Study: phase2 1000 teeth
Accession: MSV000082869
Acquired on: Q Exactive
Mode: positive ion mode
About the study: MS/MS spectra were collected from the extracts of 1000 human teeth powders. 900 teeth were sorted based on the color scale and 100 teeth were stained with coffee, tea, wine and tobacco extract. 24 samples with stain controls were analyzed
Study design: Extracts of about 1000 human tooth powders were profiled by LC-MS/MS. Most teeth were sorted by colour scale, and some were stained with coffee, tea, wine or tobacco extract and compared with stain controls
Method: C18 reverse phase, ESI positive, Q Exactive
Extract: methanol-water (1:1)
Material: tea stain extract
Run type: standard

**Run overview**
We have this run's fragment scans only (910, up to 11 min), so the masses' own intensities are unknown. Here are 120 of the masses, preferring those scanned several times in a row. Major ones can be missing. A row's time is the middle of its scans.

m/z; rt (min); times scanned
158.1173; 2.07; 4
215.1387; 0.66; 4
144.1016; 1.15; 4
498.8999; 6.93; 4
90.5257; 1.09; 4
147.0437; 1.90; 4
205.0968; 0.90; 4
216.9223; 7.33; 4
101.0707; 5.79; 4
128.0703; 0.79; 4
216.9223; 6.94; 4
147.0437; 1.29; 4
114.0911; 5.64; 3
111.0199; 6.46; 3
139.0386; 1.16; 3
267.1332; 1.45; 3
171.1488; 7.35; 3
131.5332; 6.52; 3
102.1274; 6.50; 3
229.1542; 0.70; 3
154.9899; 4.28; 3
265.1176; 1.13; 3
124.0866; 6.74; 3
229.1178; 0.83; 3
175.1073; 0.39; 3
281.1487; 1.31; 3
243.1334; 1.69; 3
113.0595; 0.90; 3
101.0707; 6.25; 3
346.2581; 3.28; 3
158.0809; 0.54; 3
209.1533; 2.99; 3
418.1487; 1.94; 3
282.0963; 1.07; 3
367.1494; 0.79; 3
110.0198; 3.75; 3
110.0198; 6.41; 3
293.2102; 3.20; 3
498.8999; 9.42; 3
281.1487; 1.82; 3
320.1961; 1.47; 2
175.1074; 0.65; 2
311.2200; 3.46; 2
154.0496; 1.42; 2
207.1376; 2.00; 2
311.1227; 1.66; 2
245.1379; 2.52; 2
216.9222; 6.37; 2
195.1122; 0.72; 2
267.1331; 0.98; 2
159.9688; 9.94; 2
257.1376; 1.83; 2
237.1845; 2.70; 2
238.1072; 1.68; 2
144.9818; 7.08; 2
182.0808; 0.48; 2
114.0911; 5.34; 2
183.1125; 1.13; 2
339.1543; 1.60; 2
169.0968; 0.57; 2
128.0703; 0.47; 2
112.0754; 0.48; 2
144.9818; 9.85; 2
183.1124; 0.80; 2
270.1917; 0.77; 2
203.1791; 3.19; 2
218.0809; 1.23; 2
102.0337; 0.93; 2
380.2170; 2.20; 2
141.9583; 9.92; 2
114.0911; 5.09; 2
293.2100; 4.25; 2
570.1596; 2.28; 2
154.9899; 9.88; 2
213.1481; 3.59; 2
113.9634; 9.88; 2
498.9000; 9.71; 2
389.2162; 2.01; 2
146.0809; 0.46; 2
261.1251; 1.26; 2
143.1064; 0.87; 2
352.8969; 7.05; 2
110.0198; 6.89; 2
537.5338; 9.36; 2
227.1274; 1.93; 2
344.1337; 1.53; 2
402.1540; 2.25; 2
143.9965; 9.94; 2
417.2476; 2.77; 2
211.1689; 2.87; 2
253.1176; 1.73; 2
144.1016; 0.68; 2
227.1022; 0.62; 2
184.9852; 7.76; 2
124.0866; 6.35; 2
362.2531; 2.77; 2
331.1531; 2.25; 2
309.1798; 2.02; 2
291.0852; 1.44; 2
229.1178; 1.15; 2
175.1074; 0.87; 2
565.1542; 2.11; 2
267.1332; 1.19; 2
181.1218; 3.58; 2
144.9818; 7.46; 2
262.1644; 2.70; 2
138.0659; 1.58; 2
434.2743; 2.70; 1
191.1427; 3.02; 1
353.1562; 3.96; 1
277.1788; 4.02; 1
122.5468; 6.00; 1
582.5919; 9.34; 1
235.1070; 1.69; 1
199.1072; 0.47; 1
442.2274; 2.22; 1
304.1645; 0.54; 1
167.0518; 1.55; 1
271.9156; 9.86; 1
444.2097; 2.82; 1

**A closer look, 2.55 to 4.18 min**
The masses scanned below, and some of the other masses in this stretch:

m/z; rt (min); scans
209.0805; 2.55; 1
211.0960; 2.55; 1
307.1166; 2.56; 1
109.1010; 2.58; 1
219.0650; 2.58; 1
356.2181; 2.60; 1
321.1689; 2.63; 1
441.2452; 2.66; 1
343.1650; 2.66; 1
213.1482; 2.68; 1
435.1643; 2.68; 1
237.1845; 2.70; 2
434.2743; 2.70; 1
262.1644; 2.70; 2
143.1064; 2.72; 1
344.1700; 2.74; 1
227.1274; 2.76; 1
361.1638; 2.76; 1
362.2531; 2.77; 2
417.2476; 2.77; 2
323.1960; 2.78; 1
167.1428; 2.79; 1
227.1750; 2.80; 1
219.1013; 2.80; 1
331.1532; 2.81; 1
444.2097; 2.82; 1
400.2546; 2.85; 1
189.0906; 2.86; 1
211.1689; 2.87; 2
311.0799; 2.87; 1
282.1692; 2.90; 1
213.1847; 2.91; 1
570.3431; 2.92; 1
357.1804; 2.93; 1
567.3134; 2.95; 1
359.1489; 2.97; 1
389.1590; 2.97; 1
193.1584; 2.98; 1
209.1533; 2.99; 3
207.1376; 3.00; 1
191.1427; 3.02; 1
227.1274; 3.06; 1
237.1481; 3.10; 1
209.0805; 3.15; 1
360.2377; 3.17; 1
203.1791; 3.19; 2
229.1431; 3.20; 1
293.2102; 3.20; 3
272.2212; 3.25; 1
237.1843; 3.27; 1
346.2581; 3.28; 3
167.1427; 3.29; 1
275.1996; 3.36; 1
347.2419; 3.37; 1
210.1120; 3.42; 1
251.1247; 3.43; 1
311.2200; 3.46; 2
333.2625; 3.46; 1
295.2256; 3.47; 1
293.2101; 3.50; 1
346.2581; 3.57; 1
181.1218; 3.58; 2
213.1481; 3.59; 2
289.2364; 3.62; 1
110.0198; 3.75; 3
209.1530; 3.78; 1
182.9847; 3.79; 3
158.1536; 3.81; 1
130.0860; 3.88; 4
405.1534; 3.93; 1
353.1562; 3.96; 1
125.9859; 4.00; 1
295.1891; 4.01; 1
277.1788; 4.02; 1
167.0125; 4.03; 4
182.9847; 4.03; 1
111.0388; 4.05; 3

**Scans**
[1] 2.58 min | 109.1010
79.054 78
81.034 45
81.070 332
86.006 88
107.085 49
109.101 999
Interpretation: Ion formula C8H13+; adduct and structure open. Confidence 1.00.
Assigned peaks:
109.101 C8H13+ precursor
81.070 C6H9+ loss of C2H4
79.054 C6H7+ loss of C2H6

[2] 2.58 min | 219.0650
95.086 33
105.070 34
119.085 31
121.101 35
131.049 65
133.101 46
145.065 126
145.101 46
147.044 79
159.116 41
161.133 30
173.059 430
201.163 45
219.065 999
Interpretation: Ion formula C12H11O4+; adduct and structure open. Confidence 1.00.
Assigned peaks:
219.065 C12H11O4+ precursor
173.059 C11H9O2+ loss of CH2O2
147.044 C9H7O2+ loss of C3H4O2
145.065 C10H9O+ loss of C2H2O3
131.049 C9H7O+ loss of C3H4O3
119.085 C9H11+ loss of C3O4
105.070 C8H9+

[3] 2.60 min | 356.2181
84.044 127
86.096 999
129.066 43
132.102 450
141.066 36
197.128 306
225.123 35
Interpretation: Ion formula C17H30N3O5+; adduct and structure open. Confidence 1.00.
Assigned peaks:
197.128 C10H17N2O2+
132.102 C6H14NO2+
129.066 C5H9N2O2+
86.096 C5H12N+
84.044 C4H6NO+

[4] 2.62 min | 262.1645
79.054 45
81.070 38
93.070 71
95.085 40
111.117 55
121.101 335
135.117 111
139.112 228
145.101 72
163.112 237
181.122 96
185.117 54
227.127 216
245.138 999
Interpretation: Ion formula C12H24NO5+; adduct and structure open. Confidence 1.00.
Assigned peaks:
245.138 C12H21O5+ loss of NH3
227.127 C12H19O4+ loss of H2O + NH3
185.117 C10H17O3+ loss of C2H7NO2
181.122 C11H17O2+
163.112 C11H15O+
145.101 C11H13+
139.112 C9H15O+
135.117 C10H15+
121.101 C9H13+
111.117 C8H15+
95.085 C7H11+
93.070 C7H9+
79.054 C6H7+

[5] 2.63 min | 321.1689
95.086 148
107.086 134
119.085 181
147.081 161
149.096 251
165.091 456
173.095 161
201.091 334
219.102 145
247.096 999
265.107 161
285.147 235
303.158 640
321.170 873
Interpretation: Likely formula C18H24O5 ([M+H]+, ion C18H25O5+). Confidence 0.82.
Assigned peaks:
321.170 C18H25O5+ precursor
303.158 C18H23O4+ loss of H2O
285.147 C18H21O3+ loss of 2 H2O
265.107 C14H17O5+ loss of C4H8
247.096 C14H15O4+ loss of C4H10O
219.102 C13H15O3+
201.091 C13H13O2+
173.095 C12H13O+
165.091 C10H13O2+
149.096 C10H13O+
147.081 C10H11O+
119.085 C9H11+
107.086 C8H11+
95.086 C7H11+
Possible structures for C18H24O5 [M+H]+ (probability):
CC(=O)C1=C(O)C(CC=C(C)C)=C(O)C(O)(CC=C(C)C)C1=O: 0.15
Cc1c(C)c2c(c(C)c1OC(=O)CCC(=O)O)CCC(C)(C)O2: 0.03
not listed: 0.82

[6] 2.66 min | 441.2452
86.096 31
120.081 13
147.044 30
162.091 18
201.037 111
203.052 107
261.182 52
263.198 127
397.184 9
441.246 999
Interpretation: Losses from the precursor: C6H12O6 to 261.182. By mass alone: 120.081 C8H10N+, 86.096 C5H12N+. Often a marker: 86.096 (leucine or isoleucine immonium); isomers are possible. No confident formula. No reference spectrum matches.

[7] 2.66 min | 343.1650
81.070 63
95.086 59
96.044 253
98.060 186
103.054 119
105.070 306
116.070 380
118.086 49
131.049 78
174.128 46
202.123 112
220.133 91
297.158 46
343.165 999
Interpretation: Ion formula C19H23N2O4+; adduct and structure open. Confidence 0.96.
Assigned peaks:
343.165 C19H23N2O4+ precursor
220.133 C13H18NO2+
202.123 C13H16NO+
174.128 C12H16N+
131.049 C9H7O+
118.086 C5H12NO2+
116.070 C5H10NO2+
105.070 C8H9+
103.054 C8H7+
98.060 C5H8NO+
96.044 C5H6NO+
95.086 C7H11+
81.070 C6H9+

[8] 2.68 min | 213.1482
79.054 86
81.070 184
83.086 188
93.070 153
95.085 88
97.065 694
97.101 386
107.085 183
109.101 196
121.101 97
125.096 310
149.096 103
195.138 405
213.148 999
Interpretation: Ion formula C12H21O3+; adduct and structure open. Confidence 1.00.
Assigned peaks:
213.148 C12H21O3+ precursor
195.138 C12H19O2+ loss of H2O
149.096 C10H13O+
125.096 C8H13O+ loss of C4H8O2
121.101 C9H13+ loss of C3H8O3
109.101 C8H13+
107.085 C8H11+
97.101 C7H13+
97.065 C6H9O+
95.085 C7H11+
93.070 C7H9+
83.086 C6H11+
81.070 C6H9+
79.054 C6H7+

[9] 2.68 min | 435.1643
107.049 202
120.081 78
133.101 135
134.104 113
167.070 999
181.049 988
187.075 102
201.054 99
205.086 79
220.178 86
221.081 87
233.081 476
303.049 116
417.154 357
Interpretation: Likely formula C22H26O9 ([M+H]+, ion C22H27O9+). Confidence 0.96. Likely class: Furanoid lignans.
Assigned peaks:
417.154 C22H25O8+ loss of H2O
303.049 C15H11O7+
233.081 C13H13O4+
221.081 C12H13O4+
205.086 C12H13O3+
201.054 C12H9O3+
187.075 C12H11O2+
181.049 C9H9O4+
167.070 C9H11O3+
133.101 C10H13+
107.049 C7H7O+
Possible structures for C22H26O9 [M+H]+ (probability):
Ciwujiatone, COc1cc(C(=O)C2COC(c3cc(OC)c(O)c(OC)c3)C2CO)cc(OC)c1O: 0.45
COc1cc(C2OCC3C2COC3(O)c2cc(OC)c(O)c(OC)c2)cc(OC)c1O (in silico): 0.03
not listed: 0.52

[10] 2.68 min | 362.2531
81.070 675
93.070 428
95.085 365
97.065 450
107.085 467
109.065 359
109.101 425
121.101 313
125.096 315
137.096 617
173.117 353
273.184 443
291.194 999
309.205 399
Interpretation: Tentatively delta14-9-PhytoF, CCC(O)C=CC(O)C1CC(O)C(CCCCCCCC(=O)O)O1 or a related isomer (C18H32O6, [M+NH4]+). Confidence 0.55. Likely class: Fatty Acyls.
Assigned peaks:
309.205 C18H29O4+ loss of 2 H2O + NH3
291.194 C18H27O3+
273.184 C18H25O2+
173.117 C9H17O3+
137.096 C9H13O+
125.096 C8H13O+
121.101 C9H13+
109.101 C8H13+
109.065 C7H9O+
107.085 C8H11+
97.065 C6H9O+
95.085 C7H11+
93.070 C7H9+
81.070 C6H9+
Possible structures for C18H32O6 [M+NH4]+ (probability):
delta14-9-PhytoF, CCC(O)C=CC(O)C1CC(O)C(CCCCCCCC(=O)O)O1: 0.07
delta14-10-PhytoF, CCC(O)C=CC1OC(C(O)CCCCCCCC(=O)O)CC1O: 0.05
FA 18:2+4O, CCC(O)C1CC(O)C(C=CC(O)CCCCCCCC(=O)O)O1: 0.04
delta10-13-PhytoF, CCC1OC(C(O)C=CC(O)CCCCCCCC(=O)O)CC1O: 0.03
not listed: 0.81

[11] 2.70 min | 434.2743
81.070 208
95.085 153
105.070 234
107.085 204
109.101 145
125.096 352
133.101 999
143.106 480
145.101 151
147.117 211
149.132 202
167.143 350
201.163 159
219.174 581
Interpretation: Likely formula C21H36O8 ([M+NH4]+, ion C21H40NO8+). Confidence 0.99.
Assigned peaks:
219.174 C15H23O+
201.163 C15H21+
167.143 C11H19O+
149.132 C11H17+
147.117 C11H15+
145.101 C11H13+
143.106 C8H15O2+
133.101 C10H13+
125.096 C8H13O+
109.101 C8H13+
107.085 C8H11+
105.070 C8H9+
95.085 C7H11+
81.070 C6H9+

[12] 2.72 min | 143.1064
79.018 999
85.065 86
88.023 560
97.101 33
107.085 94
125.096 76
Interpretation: Likely formula C8H14O2 ([M+H]+, ion C8H15O2+). Some main peaks are unassigned, so the spectrum may be mixed.

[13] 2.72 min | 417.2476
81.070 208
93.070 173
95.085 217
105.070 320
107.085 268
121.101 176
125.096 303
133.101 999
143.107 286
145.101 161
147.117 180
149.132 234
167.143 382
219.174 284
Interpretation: Comes out with scan 11, and the two masses fit one molecule, C21H36O8, as [M+NH4]+ there and [M+H]+ here. That would make the ion C21H37O8+.
Assigned peaks:
219.174 C15H23O+
167.143 C11H19O+
149.132 C11H17+
147.117 C11H15+
145.101 C11H13+
143.107 C8H15O2+
133.101 C10H13+
125.096 C8H13O+
121.101 C9H13+
107.085 C8H11+
105.070 C8H9+
95.085 C7H11+
93.070 C7H9+
81.070 C6H9+

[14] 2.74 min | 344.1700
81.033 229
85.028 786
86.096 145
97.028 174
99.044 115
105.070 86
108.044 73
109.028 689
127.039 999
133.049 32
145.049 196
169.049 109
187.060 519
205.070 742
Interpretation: Ion formula C16H26NO7+; adduct and structure open. Confidence 1.00.
Assigned peaks:
205.070 C8H13O6+
187.060 C8H11O5+
169.049 C8H9O4+
145.049 C6H9O4+
127.039 C6H7O3+
109.028 C6H5O2+
105.070 C8H9+
99.044 C5H7O2+
97.028 C5H5O2+
85.028 C4H5O2+
81.033 C5H5O+

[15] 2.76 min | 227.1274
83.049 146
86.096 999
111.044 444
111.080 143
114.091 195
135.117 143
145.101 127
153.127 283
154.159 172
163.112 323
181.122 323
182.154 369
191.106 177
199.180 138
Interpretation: Losses from the precursor: 2 H2O to 191.106, CH2O2 to 181.122, CH2O2 + H2O to 163.112, C2H2O3 to 153.127. By mass alone: 163.112 C11H15O+, 153.127 C10H17O+, 135.117 C10H15+, 111.080 C7H11O+, 111.044 C6H7O2+, 86.096 C5H12N+, 83.049 C5H7O+. Often a marker: 86.096 (leucine or isoleucine immonium); isomers are possible. No confident formula. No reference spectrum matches.

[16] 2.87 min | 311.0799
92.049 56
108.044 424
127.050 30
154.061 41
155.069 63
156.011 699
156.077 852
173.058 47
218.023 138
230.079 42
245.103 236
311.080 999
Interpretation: Putatively Sulfadimethoxine (C12H14N4O4S, [M+H]+): c1cc(S(=O)(=O)Nc2cc(OC)nc(OC)n2)ccc1N. (Benzene and substituted derivatives).
Assigned peaks:
311.080 C12H15N4O4S+ precursor
245.103 C12H13N4O2+ loss of H2O2S
218.023 C6H8N3O4S+ from *S(=O)(=O)Nc1cc(OC)nc(OC)n1
156.077 C6H10N3O2+ from *Nc1cc(OC)nc(OC)n1
156.011 C6H6NO2S+ from *S(=O)(=O)c1ccc(N)cc1
154.061 C6H8N3O2+ from *Nc1cc(OC)nc(OC)n1
127.050 C5H7N2O2+
108.044 C6H6NO+
92.049 C6H6N+ from *c1ccc(N)cc1

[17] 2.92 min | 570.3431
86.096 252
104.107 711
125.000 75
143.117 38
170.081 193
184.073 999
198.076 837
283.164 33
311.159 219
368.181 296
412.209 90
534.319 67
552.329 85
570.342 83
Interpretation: By mass alone: 170.081 C8H12NO3+, 104.107 C5H14NO+, 86.096 C5H12N+. Often a marker: 104.107 (choline); isomers are possible. No confident formula. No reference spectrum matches.

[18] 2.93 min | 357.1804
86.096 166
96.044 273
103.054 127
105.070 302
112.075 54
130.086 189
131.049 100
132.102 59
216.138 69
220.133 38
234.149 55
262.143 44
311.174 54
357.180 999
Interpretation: Likely formula C20H24N2O4 ([M+H]+, ion C20H25N2O4+). Confidence 0.73. Likely class: Carboxylic acids and derivatives. A better scan would help confirm this.
Assigned peaks:
357.180 C20H25N2O4+ precursor
311.174 C19H23N2O2+ loss of CH2O2
262.143 C15H20NO3+ loss of C5H5NO
234.149 C14H20NO2+
220.133 C13H18NO2+
216.138 C14H18NO+
132.102 C6H14NO2+
131.049 C9H7O+
130.086 C6H12NO2+
112.075 C6H10NO+
105.070 C8H9+
103.054 C8H7+
96.044 C5H6NO+
86.096 C5H12N+

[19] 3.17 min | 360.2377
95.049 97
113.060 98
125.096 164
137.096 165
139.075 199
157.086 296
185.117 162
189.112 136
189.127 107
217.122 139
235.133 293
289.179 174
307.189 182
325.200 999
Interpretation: Likely formula C18H30O6 ([M+NH4]+, ion C18H34NO6+). Confidence 0.92.
Assigned peaks:
325.200 C18H29O5+ loss of H2O + NH3
307.189 C18H27O4+ loss of 2 H2O + NH3
289.179 C18H25O3+
189.127 C13H17O+
189.112 C9H17O4+
185.117 C10H17O3+
157.086 C8H13O3+
139.075 C8H11O2+
137.096 C9H13O+
125.096 C8H13O+
113.060 C6H9O2+
95.049 C6H7O+

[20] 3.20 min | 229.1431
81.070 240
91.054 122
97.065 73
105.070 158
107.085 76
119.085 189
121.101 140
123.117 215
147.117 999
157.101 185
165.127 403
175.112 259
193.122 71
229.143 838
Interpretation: Tentative: FA 12:2;O2 (C12H20O4, [M+H]+). (fatty acid).
Assigned peaks:
229.143 C12H21O4+ precursor
193.122 C12H17O2+ loss of 2 H2O
175.112 C12H15O+ loss of 3 H2O
165.127 C11H17O+ loss of CH2O2 + H2O
157.101 C12H13+
147.117 C11H15+
123.117 C9H15+
121.101 C9H13+
119.085 C9H11+
107.085 C8H11+
105.070 C8H9+
97.065 C6H9O+
91.054 C7H7+
81.070 C6H9+

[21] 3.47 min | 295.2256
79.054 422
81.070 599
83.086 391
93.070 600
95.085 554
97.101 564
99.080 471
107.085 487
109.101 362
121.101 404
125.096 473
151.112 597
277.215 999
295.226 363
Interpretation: Ion formula C18H31O3+; adduct and structure open. Confidence 1.00.
Assigned peaks:
295.226 C18H31O3+ precursor
277.215 C18H29O2+ loss of H2O
151.112 C10H15O+
125.096 C8H13O+
121.101 C9H13+
109.101 C8H13+
107.085 C8H11+
99.080 C6H11O+
97.101 C7H13+
95.085 C7H11+
93.070 C7H9+
83.086 C6H11+
81.070 C6H9+
79.054 C6H7+

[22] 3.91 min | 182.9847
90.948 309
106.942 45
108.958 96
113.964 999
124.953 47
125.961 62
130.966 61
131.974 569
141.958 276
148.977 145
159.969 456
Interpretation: Reads as iron adduct ion (FeC5H7N2O2+). Confidence 0.91.

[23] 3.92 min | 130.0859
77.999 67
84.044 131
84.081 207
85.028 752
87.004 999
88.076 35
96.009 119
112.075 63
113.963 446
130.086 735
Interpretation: Ion formula C6H12NO2+; adduct and structure open.

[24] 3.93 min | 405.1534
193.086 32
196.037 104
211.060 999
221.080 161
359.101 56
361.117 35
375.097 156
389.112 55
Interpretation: Likely formula C21H24O8 ([M+H]+, ion C21H25O8+). Confidence 0.99.
Assigned peaks:
221.080 C12H13O4+
211.060 C10H11O5+
196.037 C9H8O5+•
Possible structures for C21H24O8 [M+H]+ (probability):
COc1cc(C=CC(=O)c2c(O)cc(OC)c(OC)c2OC)cc(OC)c1OC: 0.08
5,6,7,3',4',5'-Hexamethoxyflavanone, COc1cc(C2CC(=O)c3c(cc(OC)c(OC)c3OC)O2)cc(OC)c1OC: 0.05
COc1cc(C=CC(=O)c2c(OC)cc(OC)c(OC)c2O)cc(OC)c1OC: 0.03
not listed: 0.84

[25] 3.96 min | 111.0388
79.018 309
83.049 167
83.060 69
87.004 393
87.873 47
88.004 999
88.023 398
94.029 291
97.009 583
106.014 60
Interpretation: No confident formula. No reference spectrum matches.

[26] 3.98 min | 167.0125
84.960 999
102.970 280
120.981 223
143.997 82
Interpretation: Reads as inorganic or metal-containing ion. Confidence 0.80.

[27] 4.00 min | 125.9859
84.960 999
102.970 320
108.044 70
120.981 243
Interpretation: Reads as calcium adduct ion (CaC3H4NO2+). Confidence 0.65.

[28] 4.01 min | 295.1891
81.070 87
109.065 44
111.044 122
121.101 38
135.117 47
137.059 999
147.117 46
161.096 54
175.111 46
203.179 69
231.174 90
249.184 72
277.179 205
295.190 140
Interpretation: Ion formula C17H27O4+; adduct and structure open. Confidence 0.99.
Assigned peaks:
295.190 C17H27O4+ precursor
277.179 C17H25O3+ loss of H2O
249.184 C16H25O2+ loss of CH2O2
231.174 C16H23O+ loss of CH2O2 + H2O
203.179 C15H23+ loss of C2H4O4
175.111 C12H15O+
161.096 C11H13O+
147.117 C11H15+
137.059 C8H9O2+
135.117 C10H15+
111.044 C6H7O2+
109.065 C7H9O+
81.070 C6H9+

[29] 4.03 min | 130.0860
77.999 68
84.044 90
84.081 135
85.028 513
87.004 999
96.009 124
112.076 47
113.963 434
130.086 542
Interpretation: Likely formula C6H11NO2 ([M+H]+, ion C6H12NO2+). Some main peaks are unassigned, so the spectrum may be mixed.

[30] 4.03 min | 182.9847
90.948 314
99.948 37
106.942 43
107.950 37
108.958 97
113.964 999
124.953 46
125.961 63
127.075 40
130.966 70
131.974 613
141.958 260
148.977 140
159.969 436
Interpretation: Reads as iron adduct ion (FeC5H7N2O2+). Confidence 0.91.

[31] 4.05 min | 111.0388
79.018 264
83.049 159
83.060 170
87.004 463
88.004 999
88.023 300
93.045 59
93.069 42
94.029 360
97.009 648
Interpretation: No confident formula. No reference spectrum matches.

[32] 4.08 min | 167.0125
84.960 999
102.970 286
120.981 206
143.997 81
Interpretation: Reads as inorganic or metal-containing ion. Confidence 0.80.

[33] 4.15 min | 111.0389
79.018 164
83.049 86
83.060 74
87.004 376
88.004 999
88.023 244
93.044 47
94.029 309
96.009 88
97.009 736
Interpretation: No confident formula. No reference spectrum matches.

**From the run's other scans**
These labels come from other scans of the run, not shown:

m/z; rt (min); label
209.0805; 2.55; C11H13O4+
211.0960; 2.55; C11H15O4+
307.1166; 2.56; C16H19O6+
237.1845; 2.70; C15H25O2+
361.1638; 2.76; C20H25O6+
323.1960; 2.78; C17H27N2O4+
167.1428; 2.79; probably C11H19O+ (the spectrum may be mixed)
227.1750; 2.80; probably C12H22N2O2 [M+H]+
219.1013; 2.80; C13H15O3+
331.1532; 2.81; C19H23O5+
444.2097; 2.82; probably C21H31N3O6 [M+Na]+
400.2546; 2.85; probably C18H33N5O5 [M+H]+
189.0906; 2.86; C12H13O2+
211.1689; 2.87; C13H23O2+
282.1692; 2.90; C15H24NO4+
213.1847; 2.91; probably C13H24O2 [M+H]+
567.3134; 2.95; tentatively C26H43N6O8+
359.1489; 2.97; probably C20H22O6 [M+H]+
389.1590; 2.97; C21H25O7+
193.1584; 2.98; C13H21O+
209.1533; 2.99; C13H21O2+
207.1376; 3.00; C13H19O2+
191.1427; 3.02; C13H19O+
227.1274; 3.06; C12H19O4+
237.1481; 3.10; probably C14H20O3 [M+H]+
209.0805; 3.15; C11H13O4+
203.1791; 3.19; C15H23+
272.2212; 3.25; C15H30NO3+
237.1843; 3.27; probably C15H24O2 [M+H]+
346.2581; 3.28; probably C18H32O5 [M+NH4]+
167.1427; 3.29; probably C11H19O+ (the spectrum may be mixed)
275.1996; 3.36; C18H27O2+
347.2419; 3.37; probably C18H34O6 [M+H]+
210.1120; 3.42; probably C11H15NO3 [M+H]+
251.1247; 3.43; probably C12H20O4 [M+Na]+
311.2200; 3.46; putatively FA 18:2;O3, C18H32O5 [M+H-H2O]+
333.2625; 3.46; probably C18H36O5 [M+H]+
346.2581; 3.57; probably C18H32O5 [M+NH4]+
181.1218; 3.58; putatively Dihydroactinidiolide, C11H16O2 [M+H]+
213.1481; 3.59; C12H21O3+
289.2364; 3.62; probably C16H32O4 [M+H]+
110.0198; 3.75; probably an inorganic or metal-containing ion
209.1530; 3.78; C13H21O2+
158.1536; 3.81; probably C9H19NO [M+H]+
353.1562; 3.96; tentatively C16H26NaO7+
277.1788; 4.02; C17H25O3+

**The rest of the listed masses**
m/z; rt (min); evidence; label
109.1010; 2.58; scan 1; C8H13+
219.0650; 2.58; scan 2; C12H11O4+
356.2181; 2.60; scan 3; C17H30N3O5+
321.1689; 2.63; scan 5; probably C18H24O5 [M+H]+
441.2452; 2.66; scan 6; unknown
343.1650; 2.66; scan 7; C19H23N2O4+
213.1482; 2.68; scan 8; C12H21O3+
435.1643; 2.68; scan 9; probably C22H26O9 [M+H]+
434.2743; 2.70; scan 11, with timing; probably [M+NH4]+ of the molecule that gives 417.2476 (C21H36O8)
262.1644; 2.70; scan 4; C12H24NO5+
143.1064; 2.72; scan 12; probably C8H14O2 [M+H]+ (the spectrum may be mixed)
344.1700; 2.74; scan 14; C16H26NO7+
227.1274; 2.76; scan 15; unknown
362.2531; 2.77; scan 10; tentatively delta14-9-PhytoF or an isomer, C18H32O6 [M+NH4]+
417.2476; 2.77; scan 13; probably C21H36O8 [M+H]+
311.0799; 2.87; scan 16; putatively Sulfadimethoxine, C12H14N4O4S [M+H]+, often an added standard
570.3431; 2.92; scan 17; unknown
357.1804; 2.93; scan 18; probably C20H24N2O4 [M+H]+
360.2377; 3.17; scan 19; probably C18H30O6 [M+NH4]+
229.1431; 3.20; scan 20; tentatively FA 12:2;O2 or an isomer, C12H20O4 [M+H]+
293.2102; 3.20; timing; probably [M+H-2H2O]+ of the molecule that gives 346.2581 (C18H32O5)
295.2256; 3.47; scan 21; C18H31O3+
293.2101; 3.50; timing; probably [M+H-2H2O]+ of the molecule that gives 311.2200 (putatively FA 18:2;O3)
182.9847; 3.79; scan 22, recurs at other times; probably an iron adduct ion (perhaps background, or a peak's tail)
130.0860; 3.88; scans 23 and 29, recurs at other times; probably C6H11NO2 [M+H]+ (the spectrum may be mixed) (perhaps background, or a peak's tail)
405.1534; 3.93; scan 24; probably C21H24O8 [M+H]+
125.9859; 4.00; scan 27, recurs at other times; probably a calcium adduct ion (perhaps background, or a peak's tail)
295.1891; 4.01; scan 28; C17H27O4+
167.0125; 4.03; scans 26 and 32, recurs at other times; probably an inorganic or metal-containing ion (perhaps background, or a peak's tail)
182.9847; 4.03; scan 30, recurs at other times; probably an iron adduct ion (perhaps background, or a peak's tail)
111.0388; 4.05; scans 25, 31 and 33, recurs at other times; unknown (perhaps background, or a peak's tail)

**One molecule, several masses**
- At 2.77 min, 2 masses probably come from one molecule, C21H36O8: 417.2476 [M+H]+ and 434.2743 [M+NH4]+.
- At 3.28 min, 2 masses probably come from one molecule, C18H32O5: 346.2581 [M+NH4]+ and 293.2102 [M+H-2H2O]+.
- At 3.46 min, 2 masses probably come from one molecule, putatively FA 18:2;O3 (C18H32O5): 311.2200 [M+H-H2O]+ and 293.2101 [M+H-2H2O]+.